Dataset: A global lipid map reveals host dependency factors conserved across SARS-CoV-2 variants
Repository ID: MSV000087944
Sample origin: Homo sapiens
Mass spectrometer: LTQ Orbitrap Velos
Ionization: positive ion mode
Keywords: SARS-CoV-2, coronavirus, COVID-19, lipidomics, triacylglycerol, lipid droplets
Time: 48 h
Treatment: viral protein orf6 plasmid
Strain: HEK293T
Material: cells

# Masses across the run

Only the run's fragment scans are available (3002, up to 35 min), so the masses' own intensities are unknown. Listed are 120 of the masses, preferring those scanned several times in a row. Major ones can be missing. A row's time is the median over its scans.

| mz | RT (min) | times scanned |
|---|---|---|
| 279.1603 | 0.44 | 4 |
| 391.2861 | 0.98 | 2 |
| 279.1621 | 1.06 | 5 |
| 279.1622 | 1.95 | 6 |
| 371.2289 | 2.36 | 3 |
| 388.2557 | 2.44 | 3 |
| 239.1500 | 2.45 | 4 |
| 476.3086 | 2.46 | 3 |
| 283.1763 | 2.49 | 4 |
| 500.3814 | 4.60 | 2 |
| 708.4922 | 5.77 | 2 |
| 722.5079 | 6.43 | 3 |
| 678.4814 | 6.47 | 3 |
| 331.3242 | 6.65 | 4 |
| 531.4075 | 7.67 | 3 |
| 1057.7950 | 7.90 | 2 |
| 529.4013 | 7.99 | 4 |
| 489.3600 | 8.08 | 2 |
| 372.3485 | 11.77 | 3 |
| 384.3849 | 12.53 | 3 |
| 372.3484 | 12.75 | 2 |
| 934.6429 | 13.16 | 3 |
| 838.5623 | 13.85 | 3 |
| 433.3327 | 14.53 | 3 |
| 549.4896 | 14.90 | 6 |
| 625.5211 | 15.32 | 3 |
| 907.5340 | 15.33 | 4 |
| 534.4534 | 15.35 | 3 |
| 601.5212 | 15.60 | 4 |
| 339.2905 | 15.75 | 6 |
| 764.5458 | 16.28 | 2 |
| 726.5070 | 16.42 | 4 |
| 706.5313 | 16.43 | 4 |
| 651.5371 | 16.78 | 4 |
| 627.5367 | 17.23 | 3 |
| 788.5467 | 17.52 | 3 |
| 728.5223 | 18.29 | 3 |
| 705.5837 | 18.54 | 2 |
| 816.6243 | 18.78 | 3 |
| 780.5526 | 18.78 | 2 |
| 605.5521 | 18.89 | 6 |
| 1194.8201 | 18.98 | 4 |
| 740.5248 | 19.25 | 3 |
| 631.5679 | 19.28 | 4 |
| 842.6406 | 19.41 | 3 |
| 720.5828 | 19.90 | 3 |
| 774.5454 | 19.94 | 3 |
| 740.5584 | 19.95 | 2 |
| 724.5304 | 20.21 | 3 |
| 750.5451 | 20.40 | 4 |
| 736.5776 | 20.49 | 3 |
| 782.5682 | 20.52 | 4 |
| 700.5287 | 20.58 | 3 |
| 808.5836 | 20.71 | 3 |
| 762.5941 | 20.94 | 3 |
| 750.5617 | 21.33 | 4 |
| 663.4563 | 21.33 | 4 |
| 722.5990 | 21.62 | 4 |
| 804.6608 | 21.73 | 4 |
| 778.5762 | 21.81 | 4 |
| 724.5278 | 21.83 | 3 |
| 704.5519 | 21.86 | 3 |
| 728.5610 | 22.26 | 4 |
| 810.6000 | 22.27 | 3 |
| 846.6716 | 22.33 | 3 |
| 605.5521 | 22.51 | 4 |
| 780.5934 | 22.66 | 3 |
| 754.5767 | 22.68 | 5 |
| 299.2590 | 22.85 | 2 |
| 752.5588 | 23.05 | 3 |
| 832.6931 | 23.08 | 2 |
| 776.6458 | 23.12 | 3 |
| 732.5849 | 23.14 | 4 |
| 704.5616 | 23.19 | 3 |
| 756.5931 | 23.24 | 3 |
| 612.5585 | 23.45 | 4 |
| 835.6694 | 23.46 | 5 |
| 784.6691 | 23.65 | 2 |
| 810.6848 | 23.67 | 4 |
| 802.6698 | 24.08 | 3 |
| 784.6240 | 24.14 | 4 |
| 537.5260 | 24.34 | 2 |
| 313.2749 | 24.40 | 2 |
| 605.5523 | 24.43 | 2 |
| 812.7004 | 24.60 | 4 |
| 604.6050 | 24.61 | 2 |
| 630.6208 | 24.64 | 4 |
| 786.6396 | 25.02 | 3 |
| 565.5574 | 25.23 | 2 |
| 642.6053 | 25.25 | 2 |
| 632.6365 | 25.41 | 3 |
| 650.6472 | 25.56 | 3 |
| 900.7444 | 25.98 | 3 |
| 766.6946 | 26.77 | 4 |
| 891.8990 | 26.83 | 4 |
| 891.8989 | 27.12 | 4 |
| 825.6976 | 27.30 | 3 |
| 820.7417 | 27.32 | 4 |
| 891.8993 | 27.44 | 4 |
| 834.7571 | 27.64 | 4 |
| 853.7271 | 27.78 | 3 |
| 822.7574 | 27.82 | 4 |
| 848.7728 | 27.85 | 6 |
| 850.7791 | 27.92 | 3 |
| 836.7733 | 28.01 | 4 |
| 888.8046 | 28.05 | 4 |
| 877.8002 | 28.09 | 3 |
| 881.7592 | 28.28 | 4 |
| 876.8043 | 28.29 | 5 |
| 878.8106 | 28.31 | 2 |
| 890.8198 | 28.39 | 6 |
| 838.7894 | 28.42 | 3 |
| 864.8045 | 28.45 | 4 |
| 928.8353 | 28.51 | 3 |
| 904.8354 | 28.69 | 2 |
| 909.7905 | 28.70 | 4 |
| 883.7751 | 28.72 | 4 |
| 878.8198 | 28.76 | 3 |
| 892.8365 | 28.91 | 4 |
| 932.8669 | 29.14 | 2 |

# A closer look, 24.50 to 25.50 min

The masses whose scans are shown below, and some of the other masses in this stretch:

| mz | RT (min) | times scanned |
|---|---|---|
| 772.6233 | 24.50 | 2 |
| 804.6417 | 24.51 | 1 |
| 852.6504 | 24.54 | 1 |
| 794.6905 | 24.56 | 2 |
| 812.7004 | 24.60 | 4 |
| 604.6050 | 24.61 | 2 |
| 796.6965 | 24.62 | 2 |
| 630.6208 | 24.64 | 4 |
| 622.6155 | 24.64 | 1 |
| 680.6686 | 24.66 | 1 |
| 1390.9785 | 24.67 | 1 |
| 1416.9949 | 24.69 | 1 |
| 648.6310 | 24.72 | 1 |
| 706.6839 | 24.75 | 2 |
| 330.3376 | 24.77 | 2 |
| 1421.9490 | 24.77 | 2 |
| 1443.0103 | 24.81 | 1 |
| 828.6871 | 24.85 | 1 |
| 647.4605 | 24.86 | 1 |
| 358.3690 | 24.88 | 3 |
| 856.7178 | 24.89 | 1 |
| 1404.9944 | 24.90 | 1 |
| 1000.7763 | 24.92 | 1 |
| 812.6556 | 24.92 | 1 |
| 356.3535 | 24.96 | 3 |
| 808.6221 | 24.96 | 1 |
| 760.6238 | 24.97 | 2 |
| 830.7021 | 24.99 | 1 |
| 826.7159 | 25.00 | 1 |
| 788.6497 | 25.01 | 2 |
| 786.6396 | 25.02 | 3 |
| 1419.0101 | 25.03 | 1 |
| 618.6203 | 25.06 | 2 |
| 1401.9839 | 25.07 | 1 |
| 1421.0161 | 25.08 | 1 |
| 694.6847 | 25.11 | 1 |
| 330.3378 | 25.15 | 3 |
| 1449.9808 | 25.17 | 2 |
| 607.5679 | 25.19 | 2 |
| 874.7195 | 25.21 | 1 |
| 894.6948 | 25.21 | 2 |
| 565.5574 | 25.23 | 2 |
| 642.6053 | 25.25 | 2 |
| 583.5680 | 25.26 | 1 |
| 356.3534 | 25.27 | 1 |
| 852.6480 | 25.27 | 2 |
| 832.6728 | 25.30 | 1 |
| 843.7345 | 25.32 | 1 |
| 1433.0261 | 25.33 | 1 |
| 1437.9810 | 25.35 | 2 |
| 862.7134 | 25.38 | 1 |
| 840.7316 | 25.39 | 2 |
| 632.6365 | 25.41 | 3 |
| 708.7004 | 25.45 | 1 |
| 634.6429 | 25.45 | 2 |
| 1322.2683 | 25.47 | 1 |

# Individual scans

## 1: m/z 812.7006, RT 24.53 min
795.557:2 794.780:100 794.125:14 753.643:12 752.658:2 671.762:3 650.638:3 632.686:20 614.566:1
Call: Ion formula C48H94NO8+; adduct and structure open. This scan alone may not settle the call. Some main peaks are unassigned, so the spectrum may be mixed.

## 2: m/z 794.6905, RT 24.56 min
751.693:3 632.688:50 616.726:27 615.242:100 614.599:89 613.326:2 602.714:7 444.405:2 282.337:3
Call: Ion formula C48H92NO7+; adduct and structure open. This scan alone may not settle the call.

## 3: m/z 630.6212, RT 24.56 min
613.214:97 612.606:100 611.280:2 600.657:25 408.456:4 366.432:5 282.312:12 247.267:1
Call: Likely inorganic or metal-containing ion. Confidence 0.80.

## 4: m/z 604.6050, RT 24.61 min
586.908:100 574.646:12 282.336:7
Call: Ion formula C40H78NO2+; adduct and structure open. This scan alone may not settle the call. Some main peaks are unassigned, so the spectrum may be mixed.

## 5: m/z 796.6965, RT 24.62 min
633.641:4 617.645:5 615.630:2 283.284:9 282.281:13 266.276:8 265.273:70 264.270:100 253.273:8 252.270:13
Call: Tentatively the lipid HexCer 42:1;O2 (C48H93NO8, [M+H-H2O]+). The selected precursor is its M+2 isotope peak. Confidence 0.55.

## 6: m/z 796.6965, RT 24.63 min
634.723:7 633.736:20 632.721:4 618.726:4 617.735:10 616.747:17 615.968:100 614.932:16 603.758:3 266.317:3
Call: Ion formula probably C48H92NO7+. The selected precursor is its M+2 isotope peak.

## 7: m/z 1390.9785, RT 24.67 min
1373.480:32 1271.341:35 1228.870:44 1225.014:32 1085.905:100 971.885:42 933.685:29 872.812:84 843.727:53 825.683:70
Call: Ion formula probably C75H142NO17P2+. Confidence 0.50.
Peaks:
  1228.870 C68H126O14P2+•
  1225.014 C72H139NO11P+ loss of C3H3O6P
  1085.905 C64H127O8P2+
  933.685 C51H98O12P+

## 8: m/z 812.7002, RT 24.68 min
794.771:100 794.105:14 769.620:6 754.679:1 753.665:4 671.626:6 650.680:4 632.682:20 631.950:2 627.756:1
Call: Ion formula probably C48H94NO8+. This scan alone may not settle the call. Some main peaks are unassigned, so the spectrum may be mixed.

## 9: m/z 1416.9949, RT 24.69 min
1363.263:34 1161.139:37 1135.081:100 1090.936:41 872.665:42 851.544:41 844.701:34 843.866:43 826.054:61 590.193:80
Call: Ion formula probably C77H144NO17P2+. This scan alone may not settle the call. Some main peaks are unassigned, so the spectrum may be mixed.

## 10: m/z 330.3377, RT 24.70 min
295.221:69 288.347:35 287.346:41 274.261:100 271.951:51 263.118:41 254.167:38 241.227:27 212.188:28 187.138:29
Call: Ion formula probably C20H44NO2+. Some main peaks are unassigned, so the spectrum may be mixed.

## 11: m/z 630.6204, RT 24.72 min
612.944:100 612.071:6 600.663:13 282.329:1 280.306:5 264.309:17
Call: Likely inorganic or metal-containing ion. Confidence 0.80.

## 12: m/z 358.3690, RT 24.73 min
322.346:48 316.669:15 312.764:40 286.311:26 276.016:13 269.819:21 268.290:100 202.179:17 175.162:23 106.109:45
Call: Ion formula probably C22H48NO2+.

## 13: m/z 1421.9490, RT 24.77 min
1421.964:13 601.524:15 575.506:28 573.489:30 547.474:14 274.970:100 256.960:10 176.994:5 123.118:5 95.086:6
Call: Tentatively the lipid CL 68:5 (C77H140O17P2, [M+Na]+). This ion alone may not settle the call. Confidence 0.54.
Peaks:
  1421.964 C77H140NaO17P2+ (precursor)
  274.970 C3H10NaO9P2+
  256.960 C3H8NaO8P2+
  176.994 C3H7NaO5P+
  123.118 C9H15+
  95.086 C7H11+

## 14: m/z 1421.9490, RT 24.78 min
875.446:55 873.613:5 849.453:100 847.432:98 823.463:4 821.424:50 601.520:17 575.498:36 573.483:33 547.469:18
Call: Ion formula probably C77H140NaO17P2+. This ion alone may not settle the call. Some main peaks are unassigned, so the spectrum may be mixed.

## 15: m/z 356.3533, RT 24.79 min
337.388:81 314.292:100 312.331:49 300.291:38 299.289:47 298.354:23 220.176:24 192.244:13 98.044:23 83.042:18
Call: Ion formula probably C22H46NO2+. Some main peaks are unassigned, so the spectrum may be mixed.

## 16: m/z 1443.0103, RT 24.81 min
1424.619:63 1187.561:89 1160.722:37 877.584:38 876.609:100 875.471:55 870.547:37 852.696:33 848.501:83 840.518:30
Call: Ion formula probably C79H146NO17P2+. Some main peaks are unassigned, so the spectrum may be mixed.

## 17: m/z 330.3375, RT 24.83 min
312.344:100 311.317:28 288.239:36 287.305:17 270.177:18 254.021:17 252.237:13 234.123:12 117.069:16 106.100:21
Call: Ion formula probably C20H44NO2+. Some main peaks are unassigned, so the spectrum may be mixed.

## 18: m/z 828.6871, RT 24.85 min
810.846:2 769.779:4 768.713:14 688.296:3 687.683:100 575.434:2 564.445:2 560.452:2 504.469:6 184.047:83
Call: Ion formula probably C48H95NO7P+.

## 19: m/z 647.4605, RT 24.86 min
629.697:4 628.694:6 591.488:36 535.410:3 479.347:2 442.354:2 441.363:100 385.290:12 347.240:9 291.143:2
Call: Ion formula C42H64O3P+; adduct and structure open. This scan alone may not settle the call.

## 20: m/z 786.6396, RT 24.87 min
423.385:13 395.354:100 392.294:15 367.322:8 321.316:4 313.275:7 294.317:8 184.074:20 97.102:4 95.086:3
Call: Tentatively the lipid PE O-40:2 (C45H88NO7P, [M+H]+). Confidence 0.55.
Peaks:
  423.385 C27H51O3+
  395.354 C25H47O3+
  392.294 C20H43NO4P+
  367.322 C23H43O3+
  313.275 C19H37O3+
  294.317 C20H40N+
  184.074 C5H15NO4P+

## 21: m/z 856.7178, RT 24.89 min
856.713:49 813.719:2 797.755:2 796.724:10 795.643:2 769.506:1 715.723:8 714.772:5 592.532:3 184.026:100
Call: Ion formula probably C50H99NO7P+. This scan alone may not settle the call. Some main peaks are unassigned, so the spectrum may be mixed.

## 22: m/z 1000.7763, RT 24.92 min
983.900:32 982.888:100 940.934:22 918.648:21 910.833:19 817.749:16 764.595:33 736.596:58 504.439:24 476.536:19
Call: Ion formula probably C60H107NO8P+. This scan alone may not settle the call.

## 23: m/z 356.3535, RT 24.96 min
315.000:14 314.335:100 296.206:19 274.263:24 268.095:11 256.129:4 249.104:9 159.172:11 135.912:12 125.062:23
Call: Ion formula probably C22H46NO2+. Some main peaks are unassigned, so the spectrum may be mixed.

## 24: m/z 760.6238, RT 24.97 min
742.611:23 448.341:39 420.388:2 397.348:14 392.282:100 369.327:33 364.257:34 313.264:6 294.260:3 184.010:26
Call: Ion formula probably C43H87NO7P+. This scan alone may not settle the call.

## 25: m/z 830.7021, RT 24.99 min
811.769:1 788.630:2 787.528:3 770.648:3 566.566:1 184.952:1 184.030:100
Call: Ion formula probably C48H97NO7P+. This scan alone may not settle the call.

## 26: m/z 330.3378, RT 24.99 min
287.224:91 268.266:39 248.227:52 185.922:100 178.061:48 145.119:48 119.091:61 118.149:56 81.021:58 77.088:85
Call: Ion formula probably C20H44NO2+. Some main peaks are unassigned, so the spectrum may be mixed.

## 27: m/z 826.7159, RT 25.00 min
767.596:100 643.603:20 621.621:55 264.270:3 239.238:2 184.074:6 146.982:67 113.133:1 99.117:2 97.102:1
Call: Ion formula probably C49H96NO8+. This scan alone may not settle the call. Some main peaks are unassigned, so the spectrum may be mixed.

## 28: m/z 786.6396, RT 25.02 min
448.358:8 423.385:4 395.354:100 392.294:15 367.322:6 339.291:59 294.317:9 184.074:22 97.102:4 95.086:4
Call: Tentatively the lipid PE O-40:2 (C45H88NO7P, [M+H]+). Confidence 0.62.
Peaks:
  448.358 C24H51NO4P+
  423.385 C27H51O3+
  395.354 C25H47O3+
  392.294 C20H43NO4P+
  367.322 C23H43O3+
  339.291 C21H39O3+
  294.317 C20H40N+
  184.074 C5H15NO4P+
  97.102 C7H13+
  95.086 C7H11+

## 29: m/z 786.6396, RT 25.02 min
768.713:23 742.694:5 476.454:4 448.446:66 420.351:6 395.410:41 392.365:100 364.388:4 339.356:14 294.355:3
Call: Ion formula C45H89NO7P+; adduct and structure open. This scan alone may not settle the call.

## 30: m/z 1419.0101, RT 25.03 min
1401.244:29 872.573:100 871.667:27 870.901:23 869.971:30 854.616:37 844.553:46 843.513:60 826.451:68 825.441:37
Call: Ion formula probably C77H146NO17P2+. Some main peaks are unassigned, so the spectrum may be mixed.

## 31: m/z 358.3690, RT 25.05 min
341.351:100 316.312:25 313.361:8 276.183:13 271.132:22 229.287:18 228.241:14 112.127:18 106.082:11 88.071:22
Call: Ion formula probably C22H48NO2+. Some main peaks are unassigned, so the spectrum may be mixed.

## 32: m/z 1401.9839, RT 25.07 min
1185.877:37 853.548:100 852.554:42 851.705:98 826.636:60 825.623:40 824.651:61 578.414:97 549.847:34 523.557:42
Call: Ion formula probably C77H143O17P2+. This ion alone may not settle the call. Some main peaks are unassigned, so the spectrum may be mixed.

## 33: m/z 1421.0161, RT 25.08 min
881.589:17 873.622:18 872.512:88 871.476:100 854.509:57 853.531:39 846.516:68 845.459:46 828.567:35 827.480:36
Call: Ion formula probably C77H146NO17P2+. The selected precursor is its M+2 isotope peak.

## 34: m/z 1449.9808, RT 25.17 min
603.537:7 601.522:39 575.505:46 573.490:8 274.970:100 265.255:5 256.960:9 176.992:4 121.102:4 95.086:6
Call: Ion formula probably C79H144NaO17P2+. Confidence 0.64.
Peaks:
  274.970 C3H10NaO9P2+
  256.960 C3H8NaO8P2+
  95.086 C7H11+

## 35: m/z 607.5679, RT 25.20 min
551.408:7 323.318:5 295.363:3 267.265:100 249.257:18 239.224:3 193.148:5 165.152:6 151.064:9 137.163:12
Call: Ion formula C39H75O4+; adduct and structure open. This scan alone may not settle the call. Some main peaks are unassigned, so the spectrum may be mixed.

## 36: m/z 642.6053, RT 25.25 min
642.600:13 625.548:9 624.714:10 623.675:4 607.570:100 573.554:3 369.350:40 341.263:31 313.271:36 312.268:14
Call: C39H80NO5+; most likely C39H76O5 as [M+NH4]+. No structure assigned.

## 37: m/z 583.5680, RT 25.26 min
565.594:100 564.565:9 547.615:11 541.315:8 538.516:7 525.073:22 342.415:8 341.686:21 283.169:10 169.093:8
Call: Ion formula C37H75O4+; adduct and structure open. This scan alone may not settle the call. Some main peaks are unassigned, so the spectrum may be mixed.

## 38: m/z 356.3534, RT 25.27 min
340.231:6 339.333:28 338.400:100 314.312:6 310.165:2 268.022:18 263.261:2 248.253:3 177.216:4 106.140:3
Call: Ion formula probably C22H46NO2+. Some main peaks are unassigned, so the spectrum may be mixed.

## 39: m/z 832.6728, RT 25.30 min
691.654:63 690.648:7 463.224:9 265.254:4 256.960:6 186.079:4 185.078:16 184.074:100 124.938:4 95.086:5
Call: Ion formula probably C47H93NO8P+. The selected precursor is its M+2 isotope peak. Confidence 0.52.

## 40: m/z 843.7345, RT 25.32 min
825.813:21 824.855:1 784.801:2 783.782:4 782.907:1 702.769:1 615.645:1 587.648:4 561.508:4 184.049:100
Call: Ion formula probably C49H100N2O6P+. This scan alone may not settle the call.

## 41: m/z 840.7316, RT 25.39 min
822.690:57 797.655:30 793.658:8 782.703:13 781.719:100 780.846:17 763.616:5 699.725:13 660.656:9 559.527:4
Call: Tentatively the lipid HexCer 44:0;O3 (C50H99NO9, [M+H-H2O]+).

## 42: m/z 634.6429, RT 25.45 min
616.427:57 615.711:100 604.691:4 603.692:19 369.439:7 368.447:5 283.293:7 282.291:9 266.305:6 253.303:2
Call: Ion formula probably C42H82NO2+. The selected precursor is its M+2 isotope peak.

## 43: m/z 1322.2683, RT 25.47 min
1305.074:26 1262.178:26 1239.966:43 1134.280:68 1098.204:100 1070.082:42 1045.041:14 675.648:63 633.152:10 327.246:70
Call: Ion formula C84H166N2NaO6+; adduct and structure open. This ion alone may not settle the call.

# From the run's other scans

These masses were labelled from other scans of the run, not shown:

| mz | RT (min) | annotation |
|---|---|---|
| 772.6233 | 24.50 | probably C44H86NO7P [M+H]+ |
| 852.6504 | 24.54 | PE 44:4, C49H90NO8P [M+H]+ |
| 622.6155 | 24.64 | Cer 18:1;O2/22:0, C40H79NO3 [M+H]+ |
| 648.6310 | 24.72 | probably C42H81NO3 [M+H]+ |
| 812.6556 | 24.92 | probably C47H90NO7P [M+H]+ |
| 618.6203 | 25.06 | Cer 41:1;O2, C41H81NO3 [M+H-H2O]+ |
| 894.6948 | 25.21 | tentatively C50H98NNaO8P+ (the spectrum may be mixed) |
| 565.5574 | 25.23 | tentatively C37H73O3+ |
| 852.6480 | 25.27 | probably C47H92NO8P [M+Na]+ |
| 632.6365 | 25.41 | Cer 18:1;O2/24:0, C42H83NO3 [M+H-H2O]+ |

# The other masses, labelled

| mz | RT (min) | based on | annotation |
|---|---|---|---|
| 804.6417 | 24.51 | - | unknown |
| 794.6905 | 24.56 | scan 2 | probably C48H92NO7+ |
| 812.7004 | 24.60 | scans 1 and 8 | probably C48H94NO8+ (the spectrum may be mixed) |
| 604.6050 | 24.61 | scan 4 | probably C40H78NO2+ (the spectrum may be mixed) |
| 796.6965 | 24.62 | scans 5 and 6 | perhaps an isotope peak of C48H92NO7+ |
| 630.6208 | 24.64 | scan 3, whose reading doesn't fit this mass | unknown |
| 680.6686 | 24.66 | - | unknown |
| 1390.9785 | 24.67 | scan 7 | tentatively C75H142NO17P2+ |
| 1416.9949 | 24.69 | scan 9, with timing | probably [M+NH4]+ of the molecule that gives 1421.9490 (tentatively CL 68:5) |
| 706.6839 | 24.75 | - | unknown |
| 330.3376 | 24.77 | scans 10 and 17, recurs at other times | tentatively C20H44NO2+ (the spectrum may be mixed) (perhaps background, or a peak's tail) |
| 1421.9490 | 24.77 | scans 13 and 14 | tentatively CL 68:5, C77H140O17P2 [M+Na]+ |
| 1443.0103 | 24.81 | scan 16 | tentatively C79H146NO17P2+ (the spectrum may be mixed) |
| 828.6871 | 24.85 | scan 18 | tentatively C48H95NO7P+ |
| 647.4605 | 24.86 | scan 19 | probably C42H64O3P+ |
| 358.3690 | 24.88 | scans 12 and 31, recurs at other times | tentatively C22H48NO2+ (perhaps background, or a peak's tail) |
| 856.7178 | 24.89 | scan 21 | tentatively C50H99NO7P+ (the spectrum may be mixed) |
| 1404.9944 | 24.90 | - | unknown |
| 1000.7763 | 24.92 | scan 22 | tentatively C60H107NO8P+ |
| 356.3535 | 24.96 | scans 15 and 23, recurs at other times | tentatively C22H46NO2+ (the spectrum may be mixed) (perhaps background, or a peak's tail) |
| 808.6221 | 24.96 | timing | probably [M+Na]+ of the molecule that gives 786.6396 (tentatively PE O-40:2) |
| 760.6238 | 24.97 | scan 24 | tentatively C43H87NO7P+ |
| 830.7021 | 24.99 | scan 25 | tentatively C48H97NO7P+ |
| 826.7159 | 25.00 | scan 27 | tentatively C49H96NO8+ (the spectrum may be mixed) |
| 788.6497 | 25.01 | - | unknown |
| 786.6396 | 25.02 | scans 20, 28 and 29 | tentatively PE O-40:2, C45H88NO7P [M+H]+ |
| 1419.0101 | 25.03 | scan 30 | tentatively C77H146NO17P2+ (the spectrum may be mixed) |
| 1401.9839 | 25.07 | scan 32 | tentatively C77H143O17P2+ (the spectrum may be mixed) |
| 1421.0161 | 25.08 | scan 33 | perhaps an isotope peak of C77H146NO17P2+ |
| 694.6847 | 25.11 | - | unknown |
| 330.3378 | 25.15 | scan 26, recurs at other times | tentatively C20H44NO2+ (the spectrum may be mixed) (perhaps background, or a peak's tail) |
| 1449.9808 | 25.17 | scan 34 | tentatively C79H144NaO17P2+ |
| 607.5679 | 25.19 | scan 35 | probably C39H75O4+ (the spectrum may be mixed) |
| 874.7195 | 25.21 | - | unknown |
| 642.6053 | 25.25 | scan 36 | probably C39H76O5 [M+NH4]+ |
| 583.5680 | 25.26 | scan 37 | probably C37H75O4+ (the spectrum may be mixed) |
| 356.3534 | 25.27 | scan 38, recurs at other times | tentatively C22H46NO2+ (the spectrum may be mixed) (perhaps background, or a peak's tail) |
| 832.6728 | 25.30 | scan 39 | perhaps an isotope peak of C47H93NO8P+ |
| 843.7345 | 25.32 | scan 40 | tentatively C49H100N2O6P+ |
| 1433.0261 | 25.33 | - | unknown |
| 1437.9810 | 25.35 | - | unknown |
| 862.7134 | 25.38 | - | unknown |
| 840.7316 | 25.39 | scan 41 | tentatively HexCer 44:0;O3, C50H99NO9 [M+H-H2O]+ |
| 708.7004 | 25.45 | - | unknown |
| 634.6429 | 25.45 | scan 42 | perhaps an isotope peak of C42H82NO2+ |
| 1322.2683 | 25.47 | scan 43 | probably C84H166N2NaO6+ |

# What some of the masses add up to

- At 24.77 min, 2 masses probably come from one molecule, tentatively CL 68:5 (C77H140O17P2): 1421.9490 [M+Na]+ and 1416.9949 [M+NH4]+.
- At 25.02 min, 2 masses probably come from one molecule, tentatively PE O-40:2 (C45H88NO7P): 786.6396 [M+H]+ and 808.6221 [M+Na]+.